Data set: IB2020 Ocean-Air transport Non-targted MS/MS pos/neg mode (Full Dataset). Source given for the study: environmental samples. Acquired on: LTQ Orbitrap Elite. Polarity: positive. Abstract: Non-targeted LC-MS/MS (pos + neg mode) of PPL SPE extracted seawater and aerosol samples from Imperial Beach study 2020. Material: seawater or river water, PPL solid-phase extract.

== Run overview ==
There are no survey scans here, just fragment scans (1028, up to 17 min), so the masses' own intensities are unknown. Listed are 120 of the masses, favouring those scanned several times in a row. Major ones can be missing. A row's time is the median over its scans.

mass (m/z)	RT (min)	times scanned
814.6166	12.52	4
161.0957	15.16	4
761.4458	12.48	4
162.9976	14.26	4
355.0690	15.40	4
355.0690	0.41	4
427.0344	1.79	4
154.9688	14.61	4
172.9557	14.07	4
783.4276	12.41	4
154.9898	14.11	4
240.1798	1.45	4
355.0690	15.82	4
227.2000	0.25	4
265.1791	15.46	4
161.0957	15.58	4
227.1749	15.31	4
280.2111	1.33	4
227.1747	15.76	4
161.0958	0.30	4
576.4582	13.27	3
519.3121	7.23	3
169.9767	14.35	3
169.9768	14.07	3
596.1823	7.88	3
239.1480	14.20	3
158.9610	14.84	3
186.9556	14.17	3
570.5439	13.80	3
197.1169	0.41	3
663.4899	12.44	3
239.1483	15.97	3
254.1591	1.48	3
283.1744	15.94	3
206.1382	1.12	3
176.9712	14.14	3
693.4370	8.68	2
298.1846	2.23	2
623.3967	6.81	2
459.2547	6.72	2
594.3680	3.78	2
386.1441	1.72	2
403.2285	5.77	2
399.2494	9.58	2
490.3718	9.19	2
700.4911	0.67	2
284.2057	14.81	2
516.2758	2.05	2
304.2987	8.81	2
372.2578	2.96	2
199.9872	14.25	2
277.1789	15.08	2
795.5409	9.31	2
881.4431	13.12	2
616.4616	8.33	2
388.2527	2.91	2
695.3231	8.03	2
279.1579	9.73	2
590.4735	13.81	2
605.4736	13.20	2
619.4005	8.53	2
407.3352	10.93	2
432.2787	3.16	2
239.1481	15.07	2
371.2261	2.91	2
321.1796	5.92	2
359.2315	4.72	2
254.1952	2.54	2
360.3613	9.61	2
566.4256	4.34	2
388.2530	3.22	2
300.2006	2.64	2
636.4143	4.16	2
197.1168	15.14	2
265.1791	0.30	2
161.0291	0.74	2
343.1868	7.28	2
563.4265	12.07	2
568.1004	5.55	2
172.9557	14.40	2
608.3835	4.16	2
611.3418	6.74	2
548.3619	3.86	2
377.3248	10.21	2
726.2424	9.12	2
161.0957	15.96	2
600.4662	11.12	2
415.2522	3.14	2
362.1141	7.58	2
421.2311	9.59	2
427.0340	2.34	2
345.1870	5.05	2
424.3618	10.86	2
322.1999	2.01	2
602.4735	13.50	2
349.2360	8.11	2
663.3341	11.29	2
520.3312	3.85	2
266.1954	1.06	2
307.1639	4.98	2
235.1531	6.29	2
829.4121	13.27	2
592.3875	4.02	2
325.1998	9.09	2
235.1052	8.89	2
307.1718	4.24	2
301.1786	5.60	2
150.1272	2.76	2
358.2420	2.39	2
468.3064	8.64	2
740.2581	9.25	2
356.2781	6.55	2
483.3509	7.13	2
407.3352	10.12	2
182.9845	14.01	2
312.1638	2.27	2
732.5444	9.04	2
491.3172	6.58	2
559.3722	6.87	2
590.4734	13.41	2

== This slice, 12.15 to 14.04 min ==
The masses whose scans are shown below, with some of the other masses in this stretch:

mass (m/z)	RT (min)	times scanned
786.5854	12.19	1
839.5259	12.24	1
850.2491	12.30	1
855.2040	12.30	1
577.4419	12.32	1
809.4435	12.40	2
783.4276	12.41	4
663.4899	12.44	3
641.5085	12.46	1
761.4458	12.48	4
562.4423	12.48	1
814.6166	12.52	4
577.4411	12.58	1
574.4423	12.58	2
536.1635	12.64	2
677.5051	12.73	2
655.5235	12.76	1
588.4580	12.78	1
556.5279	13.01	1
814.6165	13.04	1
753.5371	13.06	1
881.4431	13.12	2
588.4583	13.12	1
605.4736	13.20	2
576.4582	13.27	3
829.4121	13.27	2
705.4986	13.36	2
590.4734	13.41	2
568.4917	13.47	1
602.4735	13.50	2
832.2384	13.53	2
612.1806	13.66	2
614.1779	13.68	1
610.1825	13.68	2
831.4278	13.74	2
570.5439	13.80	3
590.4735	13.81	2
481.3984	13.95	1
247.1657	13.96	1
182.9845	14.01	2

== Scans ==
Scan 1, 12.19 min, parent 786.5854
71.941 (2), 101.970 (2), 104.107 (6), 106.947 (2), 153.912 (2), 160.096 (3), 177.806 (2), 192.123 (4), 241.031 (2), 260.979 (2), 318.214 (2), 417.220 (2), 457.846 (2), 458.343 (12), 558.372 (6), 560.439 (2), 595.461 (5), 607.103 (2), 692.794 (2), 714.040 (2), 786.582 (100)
Ion formula C47H80NO8+; adduct and structure open. A better scan would help confirm this.

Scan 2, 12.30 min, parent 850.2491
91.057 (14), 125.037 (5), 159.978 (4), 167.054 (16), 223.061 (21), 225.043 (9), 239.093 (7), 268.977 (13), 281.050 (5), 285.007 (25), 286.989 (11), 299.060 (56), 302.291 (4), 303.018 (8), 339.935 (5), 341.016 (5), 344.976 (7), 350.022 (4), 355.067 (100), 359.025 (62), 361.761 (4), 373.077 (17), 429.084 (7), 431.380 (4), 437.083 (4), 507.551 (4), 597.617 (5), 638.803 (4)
Likely siloxane background ion.

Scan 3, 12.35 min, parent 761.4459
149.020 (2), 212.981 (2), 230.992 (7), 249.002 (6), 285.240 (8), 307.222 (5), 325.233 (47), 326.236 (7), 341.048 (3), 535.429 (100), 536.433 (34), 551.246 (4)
Tentatively the lipid SQDG 28:0 (C37H70O12S, [M+Na]+).

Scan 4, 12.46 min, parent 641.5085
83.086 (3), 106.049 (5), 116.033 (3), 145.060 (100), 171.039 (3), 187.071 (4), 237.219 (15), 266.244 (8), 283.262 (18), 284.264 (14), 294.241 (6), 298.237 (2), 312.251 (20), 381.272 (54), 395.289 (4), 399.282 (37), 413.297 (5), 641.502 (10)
Assigned ions: 399.282 C21H39N2O5+, 381.272 C21H37N2O4+, 312.251 C18H34NO3+, 145.060 C5H9N2O3+. Ion C36H69N2O7+, likely [M+H]+ of C36H68N2O7; structure open. Class: Carboxylic acids and derivatives.
Possible structures for C36H68N2O7 [M+H]+ (probability): NAGlySer 15:0/16:0, CCCCCCCCCCCCCCC(=O)OC(CCCCCCCC)CCCCCCC(=O)NCC(=O)NC(CO)C(=O)O: 16%; CC(C)CCCCCCCCCCCC(=O)OC(CCCCCCCCCCC(C)C)CC(=O)NCC(=O)NC(CO)C(=O)O: 15%; Topostin D (D640), CCCCCCCCCCCCCC(CC(=O)NCC(=O)NC(CO)C(=O)O)OC(=O)CCCCCCCCCCCC(C)C: 9%; not listed: 60%

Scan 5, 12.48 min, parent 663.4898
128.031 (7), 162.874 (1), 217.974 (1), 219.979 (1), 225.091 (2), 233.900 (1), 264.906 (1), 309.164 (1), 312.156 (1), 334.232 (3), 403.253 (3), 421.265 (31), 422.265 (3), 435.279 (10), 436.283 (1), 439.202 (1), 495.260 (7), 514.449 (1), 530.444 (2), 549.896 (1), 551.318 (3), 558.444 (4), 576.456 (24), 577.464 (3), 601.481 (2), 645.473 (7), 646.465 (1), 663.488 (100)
Appears at about the same time as scan 4, and the two masses fit one molecule, C36H68N2O7, as [M+H]+ there and [M+Na]+ here. Assigned product ions: 576.456 C33H63NNaO5+, 435.279 C22H40N2NaO5+, 421.265 C21H38N2NaO5+, 128.031 C3H7NNaO3+. [M+Na]+ of C36H68N2O7; a weak lead is Topostin D (D640), CCCCCCCCCCCCCC(CC(=O)NCC(=O)NC(CO)C(=O)O)OC(=O)CCCCCCCCCCCC(C)C or something close to it. Class: Carboxylic acids and derivatives.

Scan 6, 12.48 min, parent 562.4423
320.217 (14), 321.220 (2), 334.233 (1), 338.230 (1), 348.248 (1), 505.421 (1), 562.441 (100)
Assigned ions: 348.248 C19H35NNaO3+, 338.230 C19H32NO4+, 334.233 C18H33NNaO3+, 320.217 C17H31NNaO3+. Ion C32H61NNaO5+, likely [M+Na]+ of C32H61NO5; structure open. Class: Carboxylic acids and derivatives.

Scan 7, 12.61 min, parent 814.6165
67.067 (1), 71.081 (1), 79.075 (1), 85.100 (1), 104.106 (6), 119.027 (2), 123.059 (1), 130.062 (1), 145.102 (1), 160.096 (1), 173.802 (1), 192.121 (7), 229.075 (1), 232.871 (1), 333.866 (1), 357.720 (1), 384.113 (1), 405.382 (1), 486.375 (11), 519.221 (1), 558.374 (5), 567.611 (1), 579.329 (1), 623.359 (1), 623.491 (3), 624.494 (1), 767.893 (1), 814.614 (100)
Low-mass fragments fit 160.096 C7H14NO3+, 104.106 C5H14NO+, 85.100 C6H13+.

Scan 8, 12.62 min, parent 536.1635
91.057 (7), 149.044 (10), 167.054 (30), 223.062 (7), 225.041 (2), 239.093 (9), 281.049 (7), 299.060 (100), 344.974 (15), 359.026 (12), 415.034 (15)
Likely siloxane background ion.

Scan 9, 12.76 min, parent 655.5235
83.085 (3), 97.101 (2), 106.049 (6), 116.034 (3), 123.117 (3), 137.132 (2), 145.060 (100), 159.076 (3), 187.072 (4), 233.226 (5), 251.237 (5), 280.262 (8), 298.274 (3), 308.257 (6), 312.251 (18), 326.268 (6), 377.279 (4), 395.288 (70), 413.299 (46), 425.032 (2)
Ion C37H71N2O7+, likely [M+H]+ of C37H70N2O7; structure open. Class: Carboxylic acids and derivatives.

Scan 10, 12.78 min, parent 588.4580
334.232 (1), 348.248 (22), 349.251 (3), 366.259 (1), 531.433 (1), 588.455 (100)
Ion C34H63NNaO5+, likely [M+Na]+ of C34H63NO5; structure open.
Possible structures for C34H63NO5 [M+Na]+ (probability): CC(C)CCCCCCCC=CCCC(=O)OC(CCCCCCCCCCCC(C)C)CC(=O)NCC(=O)O: 19%; CCCCCC=CCCCCCCCC(=O)OC(CCCCCCCC)CCCCCCCC(=O)NCC(=O)O: 18%; CCCCCC=CCCCCCCCC(=O)OC(CCCCCCCCC)CCCCCCC(=O)NCC(=O)O (in silico): 3%; not listed: 60%

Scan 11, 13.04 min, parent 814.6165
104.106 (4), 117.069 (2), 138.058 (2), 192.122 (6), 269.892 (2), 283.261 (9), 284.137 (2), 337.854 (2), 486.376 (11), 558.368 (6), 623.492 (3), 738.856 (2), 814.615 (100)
Low-mass fragments fit 117.069 C9H9+, 104.106 C5H14NO+.

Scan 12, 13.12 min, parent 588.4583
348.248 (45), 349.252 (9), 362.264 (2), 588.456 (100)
Ion C34H63NNaO5+, likely [M+Na]+ of C34H63NO5; structure open.

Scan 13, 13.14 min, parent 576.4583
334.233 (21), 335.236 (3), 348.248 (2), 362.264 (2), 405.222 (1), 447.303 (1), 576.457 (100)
Fragments: 362.264 C20H37NNaO3+, 348.248 C19H35NNaO3+, 334.233 C18H33NNaO3+. Ion C33H63NNaO5+, likely [M+Na]+ of C33H63NO5; structure open.
Possible structures for C33H63NO5 [M+Na]+ (probability): Topostin B-553, CCCCCCCCCCCCCC(CC(=O)NCC(=O)O)OC(=O)CCCCCCCCCCCC(C)C: 29%; NAGly 15:0/16:0, CCCCCCCCCCCCCCC(=O)OC(CCCCCCCC)CCCCCCC(=O)NCC(=O)O: 26%; CC(C)CCCCCCCCCCCC(=O)OC(CCCCCCCCCCC(C)C)CC(=O)NCC(=O)O: 8%; CC(C)CCCCCCCCCCCC(CC(=O)NCC(=O)O)OC(=O)CCCCCCCCCCC(C)C: 5%; not listed: 32%

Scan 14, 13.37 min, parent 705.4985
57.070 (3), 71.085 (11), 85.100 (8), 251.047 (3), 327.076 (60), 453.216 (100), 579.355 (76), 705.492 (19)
Ion formula probably C45H70O4P+.
Possible structures for C45H69O4P [M+H]+ (probability): tris(2-nonylphenyl) phosphate, CCCCCCCCCc1ccccc1OP(=O)(Oc1ccccc1CCCCCCCCC)Oc1ccccc1CCCCCCCCC: 9%; tris[2-(7-methyloctyl)phenyl] phosphate, CC(C)CCCCCCc1ccccc1OP(=O)(Oc1ccccc1CCCCCCC(C)C)Oc1ccccc1CCCCCCC(C)C: 7%; tris(4-nonylphenyl) phosphate, CCCCCCCCCc1ccc(OP(=O)(Oc2ccc(CCCCCCCCC)cc2)Oc2ccc(CCCCCCCCC)cc2)cc1: 7%; CCCCCCC(C)(C)c1ccc(OP(=O)(Oc2ccc(C(C)(C)CCCCCC)cc2)Oc2ccc(C(C)(C)CCCCCC)cc2)cc1 (in silico): 4%; not listed: 73%

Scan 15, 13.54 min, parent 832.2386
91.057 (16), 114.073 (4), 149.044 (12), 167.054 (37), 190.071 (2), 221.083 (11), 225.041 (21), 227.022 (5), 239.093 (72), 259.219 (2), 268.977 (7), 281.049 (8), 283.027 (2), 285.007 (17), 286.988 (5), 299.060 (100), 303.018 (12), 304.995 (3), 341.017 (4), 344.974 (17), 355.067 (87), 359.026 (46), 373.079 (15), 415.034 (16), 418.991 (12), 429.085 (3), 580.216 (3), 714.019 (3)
Likely siloxane background ion.

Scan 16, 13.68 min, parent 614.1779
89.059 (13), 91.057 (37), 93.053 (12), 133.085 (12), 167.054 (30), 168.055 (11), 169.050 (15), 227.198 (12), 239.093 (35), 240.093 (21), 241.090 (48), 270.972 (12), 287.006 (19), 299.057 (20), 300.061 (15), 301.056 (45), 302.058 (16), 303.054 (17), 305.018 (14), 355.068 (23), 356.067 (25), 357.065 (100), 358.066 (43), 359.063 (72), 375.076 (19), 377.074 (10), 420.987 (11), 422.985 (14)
Low-mass fragments fit 133.085 C6H13O3+, 89.059 C4H9O2+.

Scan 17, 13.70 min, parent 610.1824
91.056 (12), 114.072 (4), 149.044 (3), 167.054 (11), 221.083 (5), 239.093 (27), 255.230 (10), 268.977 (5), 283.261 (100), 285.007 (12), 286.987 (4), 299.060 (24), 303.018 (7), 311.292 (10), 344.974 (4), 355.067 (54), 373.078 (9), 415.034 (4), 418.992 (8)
Likely siloxane background ion. A better scan would help confirm this.

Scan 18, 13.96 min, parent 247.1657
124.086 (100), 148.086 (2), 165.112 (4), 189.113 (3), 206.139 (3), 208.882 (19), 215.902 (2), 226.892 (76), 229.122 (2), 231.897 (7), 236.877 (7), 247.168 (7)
Likely inorganic or metal-containing ion. A better scan would help confirm this.

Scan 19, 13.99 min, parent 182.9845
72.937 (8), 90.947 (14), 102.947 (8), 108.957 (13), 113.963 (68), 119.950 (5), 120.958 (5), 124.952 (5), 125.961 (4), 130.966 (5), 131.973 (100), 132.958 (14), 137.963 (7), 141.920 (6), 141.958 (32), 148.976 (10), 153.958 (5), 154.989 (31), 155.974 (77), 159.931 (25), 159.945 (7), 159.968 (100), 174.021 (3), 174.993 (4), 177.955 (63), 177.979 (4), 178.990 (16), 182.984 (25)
Likely inorganic or metal-containing ion.

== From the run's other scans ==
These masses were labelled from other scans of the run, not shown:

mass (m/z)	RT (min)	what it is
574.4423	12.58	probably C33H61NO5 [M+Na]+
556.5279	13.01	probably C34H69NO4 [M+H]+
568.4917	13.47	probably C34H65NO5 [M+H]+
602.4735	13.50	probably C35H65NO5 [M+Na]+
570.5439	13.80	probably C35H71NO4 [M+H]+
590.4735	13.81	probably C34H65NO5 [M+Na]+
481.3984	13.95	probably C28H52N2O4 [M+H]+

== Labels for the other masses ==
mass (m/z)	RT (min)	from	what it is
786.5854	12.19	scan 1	probably C47H80NO8+
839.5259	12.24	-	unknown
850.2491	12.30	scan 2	probably a siloxane background ion
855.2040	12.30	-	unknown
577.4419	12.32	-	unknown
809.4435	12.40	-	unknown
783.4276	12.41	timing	probably [M+2Na-H]+ of the molecule that gives 761.4458 (tentatively SQDG 28:0)
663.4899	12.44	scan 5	tentatively Topostin D (D640) or an isomer, C36H68N2O7 [M+Na]+
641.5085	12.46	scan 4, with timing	probably [M+H]+ of the molecule that gives 663.4899 (tentatively Topostin D (D640) or an isomer)
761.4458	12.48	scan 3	tentatively SQDG 28:0, C37H70O12S [M+Na]+
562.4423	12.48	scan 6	probably C32H61NO5 [M+Na]+
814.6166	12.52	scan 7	unknown
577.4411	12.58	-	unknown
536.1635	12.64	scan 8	probably a siloxane background ion
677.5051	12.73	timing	probably [M+Na]+ of the molecule that gives 655.5235 (C37H70N2O7)
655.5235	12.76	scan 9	probably C37H70N2O7 [M+H]+
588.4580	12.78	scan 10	probably C34H63NO5 [M+Na]+
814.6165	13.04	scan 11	unknown
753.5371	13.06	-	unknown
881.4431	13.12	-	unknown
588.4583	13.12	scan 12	probably C34H63NO5 [M+Na]+
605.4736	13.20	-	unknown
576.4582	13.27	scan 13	probably C33H63NO5 [M+Na]+
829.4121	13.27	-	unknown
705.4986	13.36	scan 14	tentatively C45H70O4P+
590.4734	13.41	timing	probably [M+Na]+ of the molecule that gives 568.4917 (C34H65NO5)
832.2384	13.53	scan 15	probably a siloxane background ion
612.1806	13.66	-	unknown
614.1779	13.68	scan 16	unknown
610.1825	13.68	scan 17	probably a siloxane background ion
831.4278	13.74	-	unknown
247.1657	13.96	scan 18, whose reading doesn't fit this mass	unknown
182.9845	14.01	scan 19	probably an inorganic or metal-containing ion

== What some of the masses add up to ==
- At 12.44 min, 2 masses probably come from one molecule, tentatively Topostin D (D640) or an isomer (C36H68N2O7): 663.4899 [M+Na]+ and 641.5085 [M+H]+.
- At 12.48 min, 2 masses probably come from one molecule, tentatively SQDG 28:0 (C37H70O12S): 761.4458 [M+Na]+ and 783.4276 [M+2Na-H]+.
- At 12.76 min, 2 masses probably come from one molecule, C37H70N2O7: 655.5235 [M+H]+ and 677.5051 [M+Na]+.
- At 13.47 min, 2 masses probably come from one molecule, C34H65NO5: 568.4917 [M+H]+ and 590.4734 [M+Na]+.